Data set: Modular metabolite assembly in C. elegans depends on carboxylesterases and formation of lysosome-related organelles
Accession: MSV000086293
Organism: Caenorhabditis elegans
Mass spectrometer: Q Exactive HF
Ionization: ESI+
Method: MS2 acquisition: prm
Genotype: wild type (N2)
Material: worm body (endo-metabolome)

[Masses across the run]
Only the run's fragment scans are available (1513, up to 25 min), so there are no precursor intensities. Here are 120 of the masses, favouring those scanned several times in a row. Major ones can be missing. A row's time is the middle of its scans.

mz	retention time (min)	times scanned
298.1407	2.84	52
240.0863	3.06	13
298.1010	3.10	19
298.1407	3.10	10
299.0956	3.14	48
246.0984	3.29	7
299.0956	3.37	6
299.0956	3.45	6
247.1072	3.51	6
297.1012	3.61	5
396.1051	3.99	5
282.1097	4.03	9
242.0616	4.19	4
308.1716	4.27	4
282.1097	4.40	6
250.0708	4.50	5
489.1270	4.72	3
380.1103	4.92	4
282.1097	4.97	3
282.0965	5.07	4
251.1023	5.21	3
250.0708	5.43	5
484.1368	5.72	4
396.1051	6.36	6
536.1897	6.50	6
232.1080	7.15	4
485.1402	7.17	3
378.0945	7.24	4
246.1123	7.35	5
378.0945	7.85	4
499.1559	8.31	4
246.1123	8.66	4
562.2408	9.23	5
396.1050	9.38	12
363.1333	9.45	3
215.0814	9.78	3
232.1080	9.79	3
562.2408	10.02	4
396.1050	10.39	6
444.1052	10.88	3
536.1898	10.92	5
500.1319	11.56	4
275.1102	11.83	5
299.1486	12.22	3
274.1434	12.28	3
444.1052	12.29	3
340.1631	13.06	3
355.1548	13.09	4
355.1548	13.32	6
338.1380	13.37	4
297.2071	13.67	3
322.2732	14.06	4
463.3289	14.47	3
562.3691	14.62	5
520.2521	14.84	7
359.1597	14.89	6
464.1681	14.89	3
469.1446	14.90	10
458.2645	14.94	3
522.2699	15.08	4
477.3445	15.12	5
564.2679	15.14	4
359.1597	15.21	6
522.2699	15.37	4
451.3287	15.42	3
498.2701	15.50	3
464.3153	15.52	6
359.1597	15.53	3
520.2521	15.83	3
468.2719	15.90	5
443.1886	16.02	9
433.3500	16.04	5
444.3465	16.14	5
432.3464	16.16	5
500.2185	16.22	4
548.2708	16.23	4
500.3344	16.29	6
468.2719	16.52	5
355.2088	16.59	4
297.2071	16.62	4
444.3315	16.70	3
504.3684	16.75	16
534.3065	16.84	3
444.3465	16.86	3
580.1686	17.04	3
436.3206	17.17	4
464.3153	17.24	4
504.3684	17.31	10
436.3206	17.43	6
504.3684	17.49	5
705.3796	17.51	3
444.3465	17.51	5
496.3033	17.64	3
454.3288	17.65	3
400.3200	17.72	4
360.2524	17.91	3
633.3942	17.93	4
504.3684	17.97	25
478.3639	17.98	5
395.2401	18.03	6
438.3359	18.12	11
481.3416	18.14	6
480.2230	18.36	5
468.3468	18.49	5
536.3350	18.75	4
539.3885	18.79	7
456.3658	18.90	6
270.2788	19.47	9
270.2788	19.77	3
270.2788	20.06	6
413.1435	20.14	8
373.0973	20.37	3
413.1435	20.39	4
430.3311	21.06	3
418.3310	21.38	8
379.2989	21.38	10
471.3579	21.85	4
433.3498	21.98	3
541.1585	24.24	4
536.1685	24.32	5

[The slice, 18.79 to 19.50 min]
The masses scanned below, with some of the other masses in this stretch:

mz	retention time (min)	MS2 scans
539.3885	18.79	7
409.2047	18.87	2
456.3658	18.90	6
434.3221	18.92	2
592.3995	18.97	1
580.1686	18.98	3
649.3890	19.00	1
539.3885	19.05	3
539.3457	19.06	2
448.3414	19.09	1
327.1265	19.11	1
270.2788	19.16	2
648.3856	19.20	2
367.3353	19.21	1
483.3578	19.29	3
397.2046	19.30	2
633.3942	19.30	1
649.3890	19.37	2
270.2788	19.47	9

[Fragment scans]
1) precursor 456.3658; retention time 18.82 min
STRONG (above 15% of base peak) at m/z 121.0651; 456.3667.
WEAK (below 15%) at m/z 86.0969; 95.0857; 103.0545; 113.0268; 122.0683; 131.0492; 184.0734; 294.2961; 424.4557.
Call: Small ions: 121.0651 C8H9O+, 103.0545 C8H7+, 95.0857 C7H11+, 86.0969 C5H12N+. No formula scored well. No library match.

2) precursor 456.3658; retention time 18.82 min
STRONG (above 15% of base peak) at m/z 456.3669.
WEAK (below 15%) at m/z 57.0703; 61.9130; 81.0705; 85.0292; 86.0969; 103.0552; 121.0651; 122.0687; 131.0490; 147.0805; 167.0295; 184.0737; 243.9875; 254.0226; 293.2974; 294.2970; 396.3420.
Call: Small ions: 121.0651 C8H9O+, 86.0969 C5H12N+, 85.0292 C4H5O2+, 81.0705 C6H9+, 57.0703 C4H9+. No formula scored well. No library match.

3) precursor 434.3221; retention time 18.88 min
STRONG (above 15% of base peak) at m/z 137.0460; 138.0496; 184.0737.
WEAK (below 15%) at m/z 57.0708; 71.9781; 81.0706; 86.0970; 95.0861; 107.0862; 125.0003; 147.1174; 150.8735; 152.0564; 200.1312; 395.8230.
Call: Small ions: 137.0460 C5H5N4O+, 95.0861 C7H11+, 86.0970 C5H12N+, 81.0706 C6H9+. No formula scored well. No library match.

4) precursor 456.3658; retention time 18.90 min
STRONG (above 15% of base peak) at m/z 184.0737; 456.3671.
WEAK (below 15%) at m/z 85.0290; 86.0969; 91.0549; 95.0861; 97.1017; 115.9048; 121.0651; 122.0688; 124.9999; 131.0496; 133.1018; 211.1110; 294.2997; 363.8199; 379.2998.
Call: Small ions: 133.1018 C10H13+, 121.0651 C8H9O+, 97.1017 C7H13+, 95.0861 C7H11+, 91.0549 C7H7+, 86.0969 C5H12N+, 85.0290 C4H5O2+. No formula scored well. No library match.

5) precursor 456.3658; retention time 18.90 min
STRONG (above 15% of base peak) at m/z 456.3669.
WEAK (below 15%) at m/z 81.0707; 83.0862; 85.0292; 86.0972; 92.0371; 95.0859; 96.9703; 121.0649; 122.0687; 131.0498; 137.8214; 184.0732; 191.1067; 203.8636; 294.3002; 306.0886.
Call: Small ions: 121.0649 C8H9O+, 95.0859 C7H11+, 86.0972 C5H12N+, 85.0292 C4H5O2+, 83.0862 C6H11+, 81.0707 C6H9+. No formula scored well. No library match.

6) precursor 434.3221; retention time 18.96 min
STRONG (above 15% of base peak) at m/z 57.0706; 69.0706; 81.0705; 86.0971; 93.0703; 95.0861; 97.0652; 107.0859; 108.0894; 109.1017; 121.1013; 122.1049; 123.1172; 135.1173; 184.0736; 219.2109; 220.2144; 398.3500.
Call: Small ions: 135.1173 C10H15+, 123.1172 C9H15+, 121.1013 C9H13+, 109.1017 C8H13+, 107.0859 C8H11+, 97.0652 C6H9O+, 95.0861 C7H11+, 93.0703 C7H9+, 86.0971 C5H12N+, 81.0705 C6H9+, 69.0706 C5H9+, 57.0706 C4H9+. No formula scored well. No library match.

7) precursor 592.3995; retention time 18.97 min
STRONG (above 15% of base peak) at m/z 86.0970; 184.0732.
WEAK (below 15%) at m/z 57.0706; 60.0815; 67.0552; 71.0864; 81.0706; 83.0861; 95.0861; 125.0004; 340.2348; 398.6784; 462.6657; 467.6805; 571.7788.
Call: Probably PC 22:1, C30H58NO8P, as [M+H]+. (p = 0.82).
Peaks:
  57.0706 = C4H9+
  60.0815 = C3H10N+
  67.0552 = C5H7+
  71.0864 = C5H11+
  81.0706 = C6H9+
  83.0861 = C6H11+
  86.0970 = C5H12N+
  95.0861 = C7H11+
  125.0004 = C2H6O4P+

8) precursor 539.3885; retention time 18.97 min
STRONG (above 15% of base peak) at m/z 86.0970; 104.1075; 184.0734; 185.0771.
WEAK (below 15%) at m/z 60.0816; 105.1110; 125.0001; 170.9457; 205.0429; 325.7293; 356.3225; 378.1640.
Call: Small ions: 104.1075 C5H14NO+, 86.0970 C5H12N+. No formula scored well. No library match.

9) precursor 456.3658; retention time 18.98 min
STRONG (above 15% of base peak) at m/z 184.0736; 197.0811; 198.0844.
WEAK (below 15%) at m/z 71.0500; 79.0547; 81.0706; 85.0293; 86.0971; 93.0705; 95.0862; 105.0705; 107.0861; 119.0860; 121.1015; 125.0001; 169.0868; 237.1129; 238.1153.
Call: Small ions: 121.1015 C9H13+, 107.0861 C8H11+, 105.0705 C8H9+, 95.0862 C7H11+, 93.0705 C7H9+, 86.0971 C5H12N+, 85.0293 C4H5O2+, 81.0706 C6H9+. No formula scored well. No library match.

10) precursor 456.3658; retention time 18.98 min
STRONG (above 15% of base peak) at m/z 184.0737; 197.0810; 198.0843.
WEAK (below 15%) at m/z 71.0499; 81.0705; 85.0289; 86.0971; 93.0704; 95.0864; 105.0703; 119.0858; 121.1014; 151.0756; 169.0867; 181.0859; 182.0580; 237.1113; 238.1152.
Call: Small ions: 169.0867 C9H13O3+, 121.1014 C9H13+, 119.0858 C9H11+, 105.0703 C8H9+, 95.0864 C7H11+, 93.0704 C7H9+, 86.0971 C5H12N+, 85.0289 C4H5O2+, 81.0705 C6H9+, 71.0499 C4H7O+. No formula scored well. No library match.

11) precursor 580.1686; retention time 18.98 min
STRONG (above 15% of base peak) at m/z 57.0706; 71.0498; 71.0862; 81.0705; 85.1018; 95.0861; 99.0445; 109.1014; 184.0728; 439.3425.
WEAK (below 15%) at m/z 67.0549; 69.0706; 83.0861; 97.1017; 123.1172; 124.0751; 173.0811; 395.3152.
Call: Small ions: 123.1172 C9H15+, 109.1014 C8H13+, 99.0445 C5H7O2+, 97.1017 C7H13+, 95.0861 C7H11+, 85.1018 C6H13+, 83.0861 C6H11+, 81.0705 C6H9+, 71.0862 C5H11+, 71.0498 C4H7O+, 69.0706 C5H9+, 67.0549 C5H7+, 57.0706 C4H9+. No formula scored well. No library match.

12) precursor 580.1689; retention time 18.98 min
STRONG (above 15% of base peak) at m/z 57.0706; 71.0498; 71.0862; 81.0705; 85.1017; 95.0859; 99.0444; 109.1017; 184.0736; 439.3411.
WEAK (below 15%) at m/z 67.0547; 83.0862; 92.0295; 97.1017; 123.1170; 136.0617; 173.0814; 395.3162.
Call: Small ions: 173.0814 C8H13O4+, 123.1170 C9H15+, 109.1017 C8H13+, 99.0444 C5H7O2+, 97.1017 C7H13+, 95.0859 C7H11+, 85.1017 C6H13+, 83.0862 C6H11+, 81.0705 C6H9+, 71.0862 C5H11+, 71.0498 C4H7O+, 67.0547 C5H7+, 57.0706 C4H9+. Formula candidates: C30H27N3NaO8+ 0.12. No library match.

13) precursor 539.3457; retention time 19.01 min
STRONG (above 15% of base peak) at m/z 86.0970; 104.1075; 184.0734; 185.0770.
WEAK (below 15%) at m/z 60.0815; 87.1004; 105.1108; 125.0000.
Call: Small ions: 104.1075 C5H14NO+, 86.0970 C5H12N+, 60.0815 C3H10N+. No formula scored well. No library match.

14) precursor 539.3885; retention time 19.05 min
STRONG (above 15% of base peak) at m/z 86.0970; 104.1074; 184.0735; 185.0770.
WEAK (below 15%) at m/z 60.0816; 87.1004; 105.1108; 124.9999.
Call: Small ions: 104.1074 C5H14NO+, 86.0970 C5H12N+, 60.0816 C3H10N+. No formula scored well. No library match.

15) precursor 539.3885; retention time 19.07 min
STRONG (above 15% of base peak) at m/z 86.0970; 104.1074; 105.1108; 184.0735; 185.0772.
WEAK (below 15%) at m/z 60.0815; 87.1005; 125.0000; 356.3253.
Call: Small ions: 104.1074 C5H14NO+, 86.0970 C5H12N+, 60.0815 C3H10N+. No formula scored well. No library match.

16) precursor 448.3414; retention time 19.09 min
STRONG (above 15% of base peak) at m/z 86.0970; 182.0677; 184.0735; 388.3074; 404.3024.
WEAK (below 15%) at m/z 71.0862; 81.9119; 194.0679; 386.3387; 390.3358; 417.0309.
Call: Tentative composition C27H46NO4+. Some main peaks are unassigned, so the spectrum may be mixed.

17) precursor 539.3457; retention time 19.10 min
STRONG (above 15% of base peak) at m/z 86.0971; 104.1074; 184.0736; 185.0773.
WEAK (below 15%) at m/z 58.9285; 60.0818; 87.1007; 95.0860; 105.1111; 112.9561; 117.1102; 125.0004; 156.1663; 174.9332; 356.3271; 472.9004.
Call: Small ions: 104.1074 C5H14NO+, 86.0971 C5H12N+. No formula scored well. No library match.

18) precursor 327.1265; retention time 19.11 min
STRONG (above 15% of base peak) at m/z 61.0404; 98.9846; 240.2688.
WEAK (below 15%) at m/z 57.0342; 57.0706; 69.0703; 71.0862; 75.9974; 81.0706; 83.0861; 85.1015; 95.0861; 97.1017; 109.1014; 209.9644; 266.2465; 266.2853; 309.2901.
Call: Small ions: 109.1014 C8H13+, 97.1017 C7H13+, 95.0861 C7H11+, 85.1015 C6H13+, 83.0861 C6H11+, 81.0706 C6H9+, 71.0862 C5H11+, 69.0703 C5H9+, 57.0706 C4H9+, 57.0342 C3H5O+. No formula scored well. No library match.

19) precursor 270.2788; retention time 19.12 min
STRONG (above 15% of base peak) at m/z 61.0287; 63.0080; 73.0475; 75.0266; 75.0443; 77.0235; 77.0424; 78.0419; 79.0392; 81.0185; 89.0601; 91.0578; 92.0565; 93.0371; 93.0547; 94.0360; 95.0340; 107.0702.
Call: Tentative composition C17H36NO+. This spectrum alone may not be enough to confirm it. Some main peaks are unassigned, so the spectrum may be mixed.

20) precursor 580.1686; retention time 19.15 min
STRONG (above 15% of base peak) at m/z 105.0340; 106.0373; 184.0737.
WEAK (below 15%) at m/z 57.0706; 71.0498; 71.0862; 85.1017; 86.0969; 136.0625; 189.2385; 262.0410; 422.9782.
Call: Small ions: 136.0625 C5H6N5+, 86.0969 C5H12N+, 85.1017 C6H13+, 71.0862 C5H11+, 71.0498 C4H7O+, 57.0706 C4H9+. No formula scored well. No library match.

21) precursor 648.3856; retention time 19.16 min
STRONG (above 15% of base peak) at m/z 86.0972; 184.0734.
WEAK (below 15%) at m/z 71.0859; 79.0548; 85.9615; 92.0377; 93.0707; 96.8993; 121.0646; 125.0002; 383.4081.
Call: Ion formula C32H59NO10P+; adduct and structure open. (p = 0.97). Likely class: Glycerophospholipids.
Peaks:
  71.0859 = C5H11+
  79.0548 = C6H7+
  86.0972 = C5H12N+
  93.0707 = C7H9+
  121.0646 = C8H9O+
  125.0002 = C2H6O4P+

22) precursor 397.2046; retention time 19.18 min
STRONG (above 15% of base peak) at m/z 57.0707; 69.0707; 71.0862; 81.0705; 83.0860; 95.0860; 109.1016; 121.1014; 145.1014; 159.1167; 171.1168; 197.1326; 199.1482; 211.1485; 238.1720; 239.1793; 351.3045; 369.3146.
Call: Tentative composition C21H33O5S+. (p = 0.66).
Peaks:
  57.0707 = C4H9+
  69.0707 = C5H9+
  71.0862 = C5H11+
  81.0705 = C6H9+
  83.0860 = C6H11+
  95.0860 = C7H11+
  109.1016 = C8H13+
  121.1014 = C9H13+
  145.1014 = C11H13+
  159.1167 = C12H15+
  171.1168 = C13H15+
  197.1326 = C15H17+
  199.1482 = C15H19+
  211.1485 = C16H19+
  238.1720 = C18H22+•
  239.1793 = C18H23+

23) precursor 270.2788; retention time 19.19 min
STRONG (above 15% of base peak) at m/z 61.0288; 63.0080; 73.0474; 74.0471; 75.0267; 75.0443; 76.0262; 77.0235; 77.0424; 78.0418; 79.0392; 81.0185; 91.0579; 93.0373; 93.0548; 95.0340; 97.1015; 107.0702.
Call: Tentative composition C17H36NO+. This scan alone may not settle the call. Some main peaks are unassigned, so the spectrum may be mixed.

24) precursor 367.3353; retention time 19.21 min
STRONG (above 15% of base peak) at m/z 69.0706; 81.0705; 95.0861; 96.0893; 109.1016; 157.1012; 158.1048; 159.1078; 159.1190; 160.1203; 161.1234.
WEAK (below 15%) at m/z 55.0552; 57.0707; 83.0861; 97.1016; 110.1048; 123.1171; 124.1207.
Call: Small ions: 157.1012 C12H13+, 123.1171 C9H15+, 109.1016 C8H13+, 97.1016 C7H13+, 95.0861 C7H11+, 83.0861 C6H11+, 81.0705 C6H9+, 69.0706 C5H9+. No formula scored well. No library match.

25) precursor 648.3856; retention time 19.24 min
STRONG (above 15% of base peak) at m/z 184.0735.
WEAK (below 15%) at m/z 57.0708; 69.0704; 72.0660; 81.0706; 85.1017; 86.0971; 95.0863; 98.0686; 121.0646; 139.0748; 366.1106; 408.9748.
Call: Tentative composition C32H59NO10P+. (p = 0.83). Likely class: Glycerophospholipids. This scan alone may not settle the call.
Peaks:
  57.0708 = C4H9+
  69.0704 = C5H9+
  81.0706 = C6H9+
  85.1017 = C6H13+
  86.0971 = C5H12N+
  95.0863 = C7H11+
  121.0646 = C8H9O+
  139.0748 = C8H11O2+

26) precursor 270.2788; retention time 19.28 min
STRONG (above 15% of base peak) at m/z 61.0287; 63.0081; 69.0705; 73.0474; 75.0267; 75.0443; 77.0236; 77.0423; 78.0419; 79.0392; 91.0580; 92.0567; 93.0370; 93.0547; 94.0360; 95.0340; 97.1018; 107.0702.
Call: Tentative composition C17H36NO+. This scan alone may not settle the call. Some main peaks are unassigned, so the spectrum may be mixed.

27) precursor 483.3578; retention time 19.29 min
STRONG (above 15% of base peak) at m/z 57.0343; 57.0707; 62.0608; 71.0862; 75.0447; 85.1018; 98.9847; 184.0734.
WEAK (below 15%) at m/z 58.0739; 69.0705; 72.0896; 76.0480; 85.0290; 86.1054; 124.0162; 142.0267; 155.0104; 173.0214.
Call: Tentative composition C30H47N2O3+. (p = 0.55).
Peaks:
  57.0343 = C3H5O+
  57.0707 = C4H9+
  62.0608 = C2H8NO+
  69.0705 = C5H9+
  71.0862 = C5H11+
  75.0447 = C3H7O2+
  85.0290 = C4H5O2+
  85.1018 = C6H13+

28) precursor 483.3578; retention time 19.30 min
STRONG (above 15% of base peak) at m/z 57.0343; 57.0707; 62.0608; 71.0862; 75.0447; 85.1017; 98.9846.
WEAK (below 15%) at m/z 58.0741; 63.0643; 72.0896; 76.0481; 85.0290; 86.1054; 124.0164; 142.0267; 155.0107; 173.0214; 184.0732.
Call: Tentative composition C30H47N2O3+. (p = 0.55).
Peaks:
  57.0343 = C3H5O+
  57.0707 = C4H9+
  62.0608 = C2H8NO+
  71.0862 = C5H11+
  75.0447 = C3H7O2+
  85.0290 = C4H5O2+
  85.1017 = C6H13+

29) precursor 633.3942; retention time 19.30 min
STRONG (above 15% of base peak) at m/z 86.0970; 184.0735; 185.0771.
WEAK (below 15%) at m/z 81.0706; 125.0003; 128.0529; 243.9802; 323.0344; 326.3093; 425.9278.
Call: Small ions: 86.0970 C5H12N+, 81.0706 C6H9+. No formula scored well. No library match.

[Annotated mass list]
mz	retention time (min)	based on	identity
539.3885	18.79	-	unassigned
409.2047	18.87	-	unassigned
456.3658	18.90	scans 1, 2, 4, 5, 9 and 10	unassigned
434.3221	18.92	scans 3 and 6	unassigned
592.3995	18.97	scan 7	likely PC 22:1, C30H58NO8P [M+H]+
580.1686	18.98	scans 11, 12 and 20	unassigned
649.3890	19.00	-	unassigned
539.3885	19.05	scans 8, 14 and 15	unassigned
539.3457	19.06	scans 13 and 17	unassigned
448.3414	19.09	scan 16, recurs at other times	tentatively C27H46NO4+ (the spectrum may be mixed) (perhaps background, or a peak's tail)
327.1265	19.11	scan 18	unassigned
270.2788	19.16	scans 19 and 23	tentatively C17H36NO+ (the spectrum may be mixed)
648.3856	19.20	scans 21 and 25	C32H59NO10P+
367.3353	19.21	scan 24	unassigned
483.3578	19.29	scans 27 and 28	tentatively C30H47N2O3+
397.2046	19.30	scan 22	tentatively C21H33O5S+
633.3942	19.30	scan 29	unassigned
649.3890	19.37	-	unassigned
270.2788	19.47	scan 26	tentatively C17H36NO+ (the spectrum may be mixed)